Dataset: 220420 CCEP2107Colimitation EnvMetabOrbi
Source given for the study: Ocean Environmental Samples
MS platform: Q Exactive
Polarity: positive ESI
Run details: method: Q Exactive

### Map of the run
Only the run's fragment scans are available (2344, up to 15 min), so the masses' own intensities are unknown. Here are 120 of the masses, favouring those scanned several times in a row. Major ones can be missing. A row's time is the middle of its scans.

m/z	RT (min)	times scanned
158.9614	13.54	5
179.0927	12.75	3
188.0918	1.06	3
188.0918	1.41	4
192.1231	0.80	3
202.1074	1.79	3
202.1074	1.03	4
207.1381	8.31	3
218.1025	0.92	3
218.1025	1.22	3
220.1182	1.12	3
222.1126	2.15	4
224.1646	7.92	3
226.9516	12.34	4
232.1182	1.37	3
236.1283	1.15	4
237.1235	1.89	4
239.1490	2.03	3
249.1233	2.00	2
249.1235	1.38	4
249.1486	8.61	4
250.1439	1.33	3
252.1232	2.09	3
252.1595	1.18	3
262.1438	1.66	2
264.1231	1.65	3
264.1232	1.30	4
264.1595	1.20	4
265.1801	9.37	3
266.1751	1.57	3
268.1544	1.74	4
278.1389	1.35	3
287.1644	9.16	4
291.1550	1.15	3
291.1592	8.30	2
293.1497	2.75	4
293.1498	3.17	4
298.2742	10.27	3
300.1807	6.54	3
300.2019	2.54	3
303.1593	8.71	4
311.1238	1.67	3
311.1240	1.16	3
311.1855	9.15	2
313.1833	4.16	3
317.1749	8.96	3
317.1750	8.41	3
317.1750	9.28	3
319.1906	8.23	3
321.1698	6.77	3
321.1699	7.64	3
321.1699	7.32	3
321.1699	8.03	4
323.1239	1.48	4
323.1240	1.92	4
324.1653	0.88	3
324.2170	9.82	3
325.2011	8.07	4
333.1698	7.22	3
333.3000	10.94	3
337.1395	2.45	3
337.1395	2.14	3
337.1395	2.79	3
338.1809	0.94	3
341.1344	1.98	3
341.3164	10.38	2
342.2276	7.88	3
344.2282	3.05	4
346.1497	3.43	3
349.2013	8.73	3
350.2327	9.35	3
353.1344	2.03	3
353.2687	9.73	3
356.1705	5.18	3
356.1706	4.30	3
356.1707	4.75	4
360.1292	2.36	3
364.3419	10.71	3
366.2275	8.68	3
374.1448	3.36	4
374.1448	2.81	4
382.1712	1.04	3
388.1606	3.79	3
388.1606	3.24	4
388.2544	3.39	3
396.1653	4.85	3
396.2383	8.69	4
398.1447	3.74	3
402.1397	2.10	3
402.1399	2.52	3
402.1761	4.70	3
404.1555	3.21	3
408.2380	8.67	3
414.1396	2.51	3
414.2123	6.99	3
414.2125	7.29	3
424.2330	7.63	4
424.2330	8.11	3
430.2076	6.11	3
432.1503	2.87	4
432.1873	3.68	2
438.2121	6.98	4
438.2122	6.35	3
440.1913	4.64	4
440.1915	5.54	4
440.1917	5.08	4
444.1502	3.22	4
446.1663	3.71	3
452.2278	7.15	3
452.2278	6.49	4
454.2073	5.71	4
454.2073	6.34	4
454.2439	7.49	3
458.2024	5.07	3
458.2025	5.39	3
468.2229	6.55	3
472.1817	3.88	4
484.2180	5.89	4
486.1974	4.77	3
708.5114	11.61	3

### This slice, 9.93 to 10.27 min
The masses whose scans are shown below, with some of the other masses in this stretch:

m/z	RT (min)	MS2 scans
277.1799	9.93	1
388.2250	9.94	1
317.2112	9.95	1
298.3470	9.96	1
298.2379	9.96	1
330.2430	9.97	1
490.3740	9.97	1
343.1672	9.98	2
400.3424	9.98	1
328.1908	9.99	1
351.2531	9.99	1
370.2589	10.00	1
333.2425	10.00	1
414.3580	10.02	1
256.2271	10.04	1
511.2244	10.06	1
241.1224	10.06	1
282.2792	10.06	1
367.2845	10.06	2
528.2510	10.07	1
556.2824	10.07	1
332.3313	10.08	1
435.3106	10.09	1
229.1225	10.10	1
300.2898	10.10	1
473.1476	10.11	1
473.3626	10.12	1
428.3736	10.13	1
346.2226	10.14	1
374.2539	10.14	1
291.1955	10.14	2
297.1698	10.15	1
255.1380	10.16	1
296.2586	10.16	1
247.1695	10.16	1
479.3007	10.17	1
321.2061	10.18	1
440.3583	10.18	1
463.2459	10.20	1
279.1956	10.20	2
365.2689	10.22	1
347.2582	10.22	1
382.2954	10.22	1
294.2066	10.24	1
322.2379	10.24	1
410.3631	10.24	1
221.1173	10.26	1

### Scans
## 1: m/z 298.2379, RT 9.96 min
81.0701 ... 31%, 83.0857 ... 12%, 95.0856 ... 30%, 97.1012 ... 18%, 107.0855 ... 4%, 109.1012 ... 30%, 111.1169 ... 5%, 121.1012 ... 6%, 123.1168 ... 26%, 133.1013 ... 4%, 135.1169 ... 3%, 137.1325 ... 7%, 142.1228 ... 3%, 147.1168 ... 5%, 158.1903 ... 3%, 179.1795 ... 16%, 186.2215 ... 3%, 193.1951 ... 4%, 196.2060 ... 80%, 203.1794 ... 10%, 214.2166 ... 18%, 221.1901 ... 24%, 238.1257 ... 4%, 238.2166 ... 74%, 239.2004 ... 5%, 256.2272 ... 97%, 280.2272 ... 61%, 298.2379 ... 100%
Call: Ion formula C17H32NO3+; adduct and structure open. Confidence 1.00.

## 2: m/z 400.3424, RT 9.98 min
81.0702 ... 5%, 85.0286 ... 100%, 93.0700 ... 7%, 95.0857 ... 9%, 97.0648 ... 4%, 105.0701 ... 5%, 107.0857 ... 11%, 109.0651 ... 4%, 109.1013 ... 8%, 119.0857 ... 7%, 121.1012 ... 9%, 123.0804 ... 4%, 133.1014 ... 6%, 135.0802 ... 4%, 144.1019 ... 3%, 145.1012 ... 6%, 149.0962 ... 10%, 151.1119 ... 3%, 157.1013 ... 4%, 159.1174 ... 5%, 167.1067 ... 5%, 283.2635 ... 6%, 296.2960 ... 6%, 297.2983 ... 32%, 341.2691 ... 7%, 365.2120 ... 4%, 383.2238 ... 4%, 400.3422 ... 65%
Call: [M+H]+ of CAR 16:0, C23H45NO4 (rule-based lipid annotation).

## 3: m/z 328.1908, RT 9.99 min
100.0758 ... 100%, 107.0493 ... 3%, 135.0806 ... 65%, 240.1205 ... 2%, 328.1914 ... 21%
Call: Ion formula C20H26NO3+; adduct and structure open. Confidence 1.00. Likely class: Benzene and substituted derivatives.

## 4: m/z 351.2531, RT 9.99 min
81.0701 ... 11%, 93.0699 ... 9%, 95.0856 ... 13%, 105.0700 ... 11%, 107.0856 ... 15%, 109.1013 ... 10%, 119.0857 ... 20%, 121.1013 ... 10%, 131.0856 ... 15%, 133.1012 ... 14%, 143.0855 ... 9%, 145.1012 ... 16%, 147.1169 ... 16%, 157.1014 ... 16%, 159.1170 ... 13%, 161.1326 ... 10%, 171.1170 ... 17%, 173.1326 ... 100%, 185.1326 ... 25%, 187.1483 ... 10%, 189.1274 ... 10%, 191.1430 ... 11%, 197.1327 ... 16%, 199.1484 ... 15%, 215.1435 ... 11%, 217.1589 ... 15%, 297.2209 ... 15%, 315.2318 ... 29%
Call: C21H35O4+; most likely C21H34O4 as [M+H]+. No structure assigned. Confidence 0.77.

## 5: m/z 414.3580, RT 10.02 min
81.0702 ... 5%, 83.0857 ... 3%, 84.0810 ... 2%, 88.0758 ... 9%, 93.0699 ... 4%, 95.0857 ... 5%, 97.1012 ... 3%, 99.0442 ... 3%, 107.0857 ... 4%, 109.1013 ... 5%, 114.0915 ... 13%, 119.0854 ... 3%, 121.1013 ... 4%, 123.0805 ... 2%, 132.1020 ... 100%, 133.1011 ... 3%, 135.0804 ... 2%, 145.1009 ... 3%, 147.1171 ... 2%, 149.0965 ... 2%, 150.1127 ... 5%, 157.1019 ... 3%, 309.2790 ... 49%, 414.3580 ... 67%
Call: Ion formula C24H48NO4+; adduct and structure open. Confidence 1.00.

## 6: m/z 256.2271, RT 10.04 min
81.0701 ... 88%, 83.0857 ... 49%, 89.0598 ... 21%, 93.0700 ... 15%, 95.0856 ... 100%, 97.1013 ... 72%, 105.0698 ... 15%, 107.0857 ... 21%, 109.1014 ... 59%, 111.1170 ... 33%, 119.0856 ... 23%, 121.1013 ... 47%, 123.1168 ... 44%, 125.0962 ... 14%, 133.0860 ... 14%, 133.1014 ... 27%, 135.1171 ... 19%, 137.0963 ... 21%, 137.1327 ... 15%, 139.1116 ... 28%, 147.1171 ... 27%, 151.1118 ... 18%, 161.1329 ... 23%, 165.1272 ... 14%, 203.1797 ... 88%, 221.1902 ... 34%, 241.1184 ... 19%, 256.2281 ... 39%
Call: Ion formula C15H30NO2+; adduct and structure open. Confidence 0.99.

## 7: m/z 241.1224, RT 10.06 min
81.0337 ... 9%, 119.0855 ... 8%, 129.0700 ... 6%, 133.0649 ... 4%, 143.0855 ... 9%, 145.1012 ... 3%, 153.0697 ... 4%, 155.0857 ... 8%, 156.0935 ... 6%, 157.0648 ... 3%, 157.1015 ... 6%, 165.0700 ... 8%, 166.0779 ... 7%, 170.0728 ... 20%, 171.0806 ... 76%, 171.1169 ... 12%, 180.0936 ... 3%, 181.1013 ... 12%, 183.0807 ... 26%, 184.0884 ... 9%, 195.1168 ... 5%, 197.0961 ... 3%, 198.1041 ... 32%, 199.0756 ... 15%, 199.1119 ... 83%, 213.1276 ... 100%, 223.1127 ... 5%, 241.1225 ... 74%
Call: Assigned product ions: 213.1276 C15H17O+, 199.1119 C14H15O+, 199.0756 C13H11O2+, 183.0807 C13H11O+, 171.1169 C13H15+, 171.0806 C12H11O+. Ion formula C16H17O2+; adduct and structure open. Confidence 1.00.

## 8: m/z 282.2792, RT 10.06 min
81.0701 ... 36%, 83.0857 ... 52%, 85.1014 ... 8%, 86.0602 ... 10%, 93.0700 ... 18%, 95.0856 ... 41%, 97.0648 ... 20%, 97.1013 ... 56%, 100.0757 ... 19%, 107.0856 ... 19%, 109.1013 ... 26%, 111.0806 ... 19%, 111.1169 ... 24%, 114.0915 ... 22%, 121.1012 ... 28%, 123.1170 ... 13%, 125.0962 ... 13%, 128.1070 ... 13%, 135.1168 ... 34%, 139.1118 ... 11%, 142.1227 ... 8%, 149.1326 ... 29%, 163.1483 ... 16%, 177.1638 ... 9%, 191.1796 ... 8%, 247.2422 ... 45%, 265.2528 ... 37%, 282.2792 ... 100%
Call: Ion formula C18H36NO+; adduct and structure open. Confidence 1.00. Likely class: Fatty Acyls.

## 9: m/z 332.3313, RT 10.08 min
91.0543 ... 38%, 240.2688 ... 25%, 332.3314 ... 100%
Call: Fragments: 240.2688 C16H34N+, 91.0543 C7H7+. [M]+ of C23H42N: Benzyl-dimethyl-tetradecylammonium, CCCCCCCCCCCCCC[N+](C)(C)Cc1ccccc1, or an isomer much like it. Confidence 0.99.

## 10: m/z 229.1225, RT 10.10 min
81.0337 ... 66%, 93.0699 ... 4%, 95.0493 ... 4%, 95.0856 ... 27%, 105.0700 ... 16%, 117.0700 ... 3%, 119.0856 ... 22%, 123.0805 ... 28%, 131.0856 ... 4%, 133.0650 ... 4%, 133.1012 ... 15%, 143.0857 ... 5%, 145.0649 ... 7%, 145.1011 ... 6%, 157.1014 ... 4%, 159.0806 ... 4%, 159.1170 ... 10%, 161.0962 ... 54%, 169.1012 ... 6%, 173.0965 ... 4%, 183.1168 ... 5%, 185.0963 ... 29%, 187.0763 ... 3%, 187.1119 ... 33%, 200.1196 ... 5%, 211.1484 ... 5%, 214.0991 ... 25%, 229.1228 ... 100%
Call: Peaks explained: 187.1119 C13H15O+, 185.0963 C13H13O+, 161.0962 C11H13O+, 81.0337 C5H5O+. Ion formula C15H17O2+; adduct and structure open. Confidence 1.00.

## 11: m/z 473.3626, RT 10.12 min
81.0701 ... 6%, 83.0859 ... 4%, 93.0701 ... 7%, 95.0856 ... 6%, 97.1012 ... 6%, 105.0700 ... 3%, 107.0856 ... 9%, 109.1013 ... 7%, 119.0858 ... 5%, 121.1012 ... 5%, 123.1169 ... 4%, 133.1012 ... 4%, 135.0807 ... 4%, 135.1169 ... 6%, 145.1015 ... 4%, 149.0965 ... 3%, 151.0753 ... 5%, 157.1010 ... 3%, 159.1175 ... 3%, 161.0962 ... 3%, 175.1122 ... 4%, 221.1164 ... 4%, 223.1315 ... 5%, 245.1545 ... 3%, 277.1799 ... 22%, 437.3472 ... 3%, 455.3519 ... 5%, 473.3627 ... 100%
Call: Ion formula C30H49O4+; adduct and structure open. Confidence 1.00.

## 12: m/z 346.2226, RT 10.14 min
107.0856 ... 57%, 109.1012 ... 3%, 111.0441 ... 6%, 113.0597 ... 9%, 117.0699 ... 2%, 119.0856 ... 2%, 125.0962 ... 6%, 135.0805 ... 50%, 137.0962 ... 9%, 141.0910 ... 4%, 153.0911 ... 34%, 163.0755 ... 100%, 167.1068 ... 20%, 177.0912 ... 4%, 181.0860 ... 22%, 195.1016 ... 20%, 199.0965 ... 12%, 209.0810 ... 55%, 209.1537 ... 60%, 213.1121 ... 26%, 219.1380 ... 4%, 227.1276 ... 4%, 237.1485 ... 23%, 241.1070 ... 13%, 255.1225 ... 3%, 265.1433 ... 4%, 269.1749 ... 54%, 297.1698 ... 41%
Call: C17H32NO6+; most likely C17H28O6 as [M+NH4]+. No structure assigned. Confidence 0.99.

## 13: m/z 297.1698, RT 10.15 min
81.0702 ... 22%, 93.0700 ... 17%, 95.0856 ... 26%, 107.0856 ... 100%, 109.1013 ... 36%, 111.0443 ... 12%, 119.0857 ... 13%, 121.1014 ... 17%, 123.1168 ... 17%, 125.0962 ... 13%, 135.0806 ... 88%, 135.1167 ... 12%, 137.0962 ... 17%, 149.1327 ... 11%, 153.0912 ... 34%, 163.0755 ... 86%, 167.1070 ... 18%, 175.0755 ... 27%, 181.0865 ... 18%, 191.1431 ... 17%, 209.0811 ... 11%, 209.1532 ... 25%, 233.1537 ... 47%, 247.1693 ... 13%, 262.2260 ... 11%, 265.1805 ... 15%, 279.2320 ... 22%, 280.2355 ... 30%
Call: Fragments: 233.1537 C15H21O2+, 163.0755 C10H11O2+, 109.1013 C8H13+, 107.0856 C8H11+. Ion formula C16H25O5+; adduct and structure open. Confidence 0.99.

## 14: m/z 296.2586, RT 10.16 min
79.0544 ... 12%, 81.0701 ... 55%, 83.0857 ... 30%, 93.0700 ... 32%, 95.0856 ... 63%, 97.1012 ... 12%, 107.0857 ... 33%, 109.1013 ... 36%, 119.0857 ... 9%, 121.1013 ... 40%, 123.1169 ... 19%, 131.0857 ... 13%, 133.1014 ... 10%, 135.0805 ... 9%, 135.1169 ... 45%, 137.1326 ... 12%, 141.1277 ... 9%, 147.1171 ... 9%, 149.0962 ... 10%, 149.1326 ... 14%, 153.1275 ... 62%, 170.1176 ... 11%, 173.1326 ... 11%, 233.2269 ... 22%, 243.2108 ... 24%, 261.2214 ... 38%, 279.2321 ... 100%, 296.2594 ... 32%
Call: Peaks explained: 279.2321 C18H31O2+, 153.1275 C10H17O+, 95.0856 C7H11+. Ion formula C18H34NO2+; adduct and structure open. Confidence 1.00.

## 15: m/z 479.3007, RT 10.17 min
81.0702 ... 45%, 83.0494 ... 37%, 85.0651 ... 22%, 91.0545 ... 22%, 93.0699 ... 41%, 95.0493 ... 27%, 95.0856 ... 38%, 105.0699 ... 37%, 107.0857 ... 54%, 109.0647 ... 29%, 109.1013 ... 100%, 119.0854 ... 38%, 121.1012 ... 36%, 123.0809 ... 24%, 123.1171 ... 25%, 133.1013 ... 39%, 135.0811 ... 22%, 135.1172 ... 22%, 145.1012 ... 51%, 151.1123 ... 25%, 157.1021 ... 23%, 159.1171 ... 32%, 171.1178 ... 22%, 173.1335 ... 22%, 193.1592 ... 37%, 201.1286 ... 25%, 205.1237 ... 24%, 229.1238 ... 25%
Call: Peaks explained: 109.1013 C8H13+, 107.0857 C8H11+, 81.0702 C6H9+. Ion formula C27H43O7+; adduct and structure open. Confidence 1.00.

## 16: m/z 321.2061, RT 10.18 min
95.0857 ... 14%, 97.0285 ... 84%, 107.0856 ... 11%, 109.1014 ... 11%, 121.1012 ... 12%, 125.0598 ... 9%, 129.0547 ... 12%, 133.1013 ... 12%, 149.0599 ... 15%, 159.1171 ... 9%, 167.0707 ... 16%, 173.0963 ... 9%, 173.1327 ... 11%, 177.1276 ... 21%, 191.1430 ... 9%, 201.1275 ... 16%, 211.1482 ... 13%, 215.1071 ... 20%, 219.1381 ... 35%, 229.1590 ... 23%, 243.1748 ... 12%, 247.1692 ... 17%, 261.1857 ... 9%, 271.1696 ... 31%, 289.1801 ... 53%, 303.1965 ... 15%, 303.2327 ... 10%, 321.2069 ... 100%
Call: Assigned ions: 289.1801 C18H25O3+, 219.1381 C14H19O2+, 97.0285 C5H5O2+. Ion formula C19H29O4+; adduct and structure open. Confidence 1.00.

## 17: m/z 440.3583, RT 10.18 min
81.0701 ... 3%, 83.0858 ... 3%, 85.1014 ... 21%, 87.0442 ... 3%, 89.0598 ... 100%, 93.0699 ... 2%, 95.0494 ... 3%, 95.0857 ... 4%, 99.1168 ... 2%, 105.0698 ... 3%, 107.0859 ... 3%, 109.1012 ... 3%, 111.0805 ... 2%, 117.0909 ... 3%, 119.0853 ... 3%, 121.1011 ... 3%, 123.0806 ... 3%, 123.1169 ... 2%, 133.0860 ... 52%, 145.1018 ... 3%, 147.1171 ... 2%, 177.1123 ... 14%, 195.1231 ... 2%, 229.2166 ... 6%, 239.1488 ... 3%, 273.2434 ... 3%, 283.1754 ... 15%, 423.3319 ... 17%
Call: Peaks explained: 423.3319 C22H47O7+, 89.0598 C4H9O2+, 85.1014 C6H13+. C22H50NO7+; most likely C22H46O7 as [M+NH4]+. No structure assigned. Confidence 1.00. Likely class: Organooxygen compounds.
Structure candidates for C22H46O7 [M+NH4]+, most likely first: CCCCCCCCCCOCCOCCOCCOCCOCCOCCO: 0.44; CC(C)CCCCCCCOCCOCCOCCOCCOCCOCCO: 0.05; other: 0.51

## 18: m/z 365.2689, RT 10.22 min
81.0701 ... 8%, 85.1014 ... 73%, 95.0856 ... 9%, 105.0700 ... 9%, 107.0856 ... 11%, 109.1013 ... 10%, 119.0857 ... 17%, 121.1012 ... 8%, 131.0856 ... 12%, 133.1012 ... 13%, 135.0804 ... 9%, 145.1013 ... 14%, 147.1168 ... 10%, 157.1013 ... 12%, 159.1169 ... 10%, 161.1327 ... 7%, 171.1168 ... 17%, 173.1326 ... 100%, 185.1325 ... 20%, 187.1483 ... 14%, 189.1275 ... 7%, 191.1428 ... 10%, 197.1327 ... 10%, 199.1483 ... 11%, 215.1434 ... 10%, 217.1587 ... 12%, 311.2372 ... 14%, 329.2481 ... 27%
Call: Fragments: 329.2481 C22H33O2+, 185.1325 C14H17+, 173.1326 C13H17+, 171.1168 C13H15+, 119.0857 C9H11+, 85.1014 C6H13+. Ion formula C22H37O4+; adduct and structure open. Confidence 1.00.

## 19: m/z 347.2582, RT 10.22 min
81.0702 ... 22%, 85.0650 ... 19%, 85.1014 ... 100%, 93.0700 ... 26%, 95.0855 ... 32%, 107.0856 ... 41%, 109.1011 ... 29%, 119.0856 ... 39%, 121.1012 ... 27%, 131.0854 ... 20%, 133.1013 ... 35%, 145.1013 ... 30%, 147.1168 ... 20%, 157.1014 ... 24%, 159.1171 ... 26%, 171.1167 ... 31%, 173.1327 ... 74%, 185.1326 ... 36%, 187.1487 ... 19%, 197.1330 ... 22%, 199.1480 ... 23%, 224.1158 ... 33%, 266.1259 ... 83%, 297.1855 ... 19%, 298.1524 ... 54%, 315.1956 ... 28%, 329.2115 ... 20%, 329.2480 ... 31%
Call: Peaks explained: 173.1327 C13H17+, 107.0856 C8H11+, 85.1014 C6H13+. Ion formula C22H35O3+; adduct and structure open. Confidence 0.99.

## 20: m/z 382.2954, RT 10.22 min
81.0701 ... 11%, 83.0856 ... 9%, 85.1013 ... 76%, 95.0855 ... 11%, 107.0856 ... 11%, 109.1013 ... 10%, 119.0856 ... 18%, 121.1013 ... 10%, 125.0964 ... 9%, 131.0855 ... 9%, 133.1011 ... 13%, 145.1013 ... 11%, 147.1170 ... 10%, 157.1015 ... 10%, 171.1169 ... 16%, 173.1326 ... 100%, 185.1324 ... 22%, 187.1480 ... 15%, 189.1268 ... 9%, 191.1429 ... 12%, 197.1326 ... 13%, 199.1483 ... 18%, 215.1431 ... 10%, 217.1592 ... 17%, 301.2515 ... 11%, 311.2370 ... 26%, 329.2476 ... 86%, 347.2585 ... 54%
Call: C22H40NO4+; most likely C22H36O4 as [M+NH4]+. No structure assigned. Confidence 0.98.

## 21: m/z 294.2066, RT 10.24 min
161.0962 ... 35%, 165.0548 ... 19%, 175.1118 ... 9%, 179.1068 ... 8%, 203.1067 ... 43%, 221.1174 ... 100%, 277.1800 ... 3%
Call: Fragments: 221.1174 C13H17O3+, 175.1118 C12H15O+, 165.0548 C9H9O3+, 161.0962 C11H13O+. Ion formula C17H28NO3+; adduct and structure open. Confidence 1.00. Likely class: Benzene and substituted derivatives.

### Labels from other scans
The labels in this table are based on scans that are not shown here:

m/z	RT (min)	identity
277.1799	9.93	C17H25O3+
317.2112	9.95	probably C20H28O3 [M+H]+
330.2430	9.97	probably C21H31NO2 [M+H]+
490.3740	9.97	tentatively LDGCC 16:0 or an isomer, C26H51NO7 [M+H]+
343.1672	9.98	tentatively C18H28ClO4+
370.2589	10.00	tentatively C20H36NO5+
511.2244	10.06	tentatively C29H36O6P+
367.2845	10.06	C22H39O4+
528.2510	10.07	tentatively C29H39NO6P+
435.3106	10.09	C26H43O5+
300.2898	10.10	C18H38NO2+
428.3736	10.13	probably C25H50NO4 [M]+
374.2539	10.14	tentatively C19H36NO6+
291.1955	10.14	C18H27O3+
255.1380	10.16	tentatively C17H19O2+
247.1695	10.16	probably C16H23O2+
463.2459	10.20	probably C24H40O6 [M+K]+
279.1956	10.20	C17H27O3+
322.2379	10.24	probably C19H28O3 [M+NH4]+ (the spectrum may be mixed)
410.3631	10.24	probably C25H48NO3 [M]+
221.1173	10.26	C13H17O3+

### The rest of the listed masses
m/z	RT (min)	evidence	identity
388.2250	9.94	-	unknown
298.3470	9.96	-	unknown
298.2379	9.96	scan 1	C17H32NO3+
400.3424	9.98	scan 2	CAR 16:0, C23H45NO4 [M+H]+
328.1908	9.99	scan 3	C20H26NO3+
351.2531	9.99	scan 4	probably C21H34O4 [M+H]+
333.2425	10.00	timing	probably [M+H-H2O]+ of the molecule that gives 351.2531 (C21H34O4)
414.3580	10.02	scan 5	C24H48NO4+
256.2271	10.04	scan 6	C15H30NO2+
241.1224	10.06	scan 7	C16H17O2+
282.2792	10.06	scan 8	C18H36NO+
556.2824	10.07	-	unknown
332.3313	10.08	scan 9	Benzyl-dimethyl-tetradecylammonium or an isomer, C23H42N [M]+, usually a lab contaminant
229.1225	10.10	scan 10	C15H17O2+
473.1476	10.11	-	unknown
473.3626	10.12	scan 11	C30H49O4+
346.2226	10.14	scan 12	probably C17H28O6 [M+NH4]+
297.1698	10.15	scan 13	C16H25O5+
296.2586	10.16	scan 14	C18H34NO2+
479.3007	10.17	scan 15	C27H43O7+
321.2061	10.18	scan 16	C19H29O4+
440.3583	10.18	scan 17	probably C22H46O7 [M+NH4]+
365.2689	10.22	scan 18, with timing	probably [M+H]+ of the molecule that gives 382.2954 (C22H36O4)
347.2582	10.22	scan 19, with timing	probably [M+H-H2O]+ of the molecule that gives 382.2954 (C22H36O4)
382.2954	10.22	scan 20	probably C22H36O4 [M+NH4]+
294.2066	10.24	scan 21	C17H28NO3+

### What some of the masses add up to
- At 9.99 min, 2 masses probably come from one molecule, C21H34O4: 351.2531 [M+H]+ and 333.2425 [M+H-H2O]+.
- At 10.22 min, 3 masses probably come from one molecule, C22H36O4: 382.2954 [M+NH4]+, 365.2689 [M+H]+ and 347.2582 [M+H-H2O]+.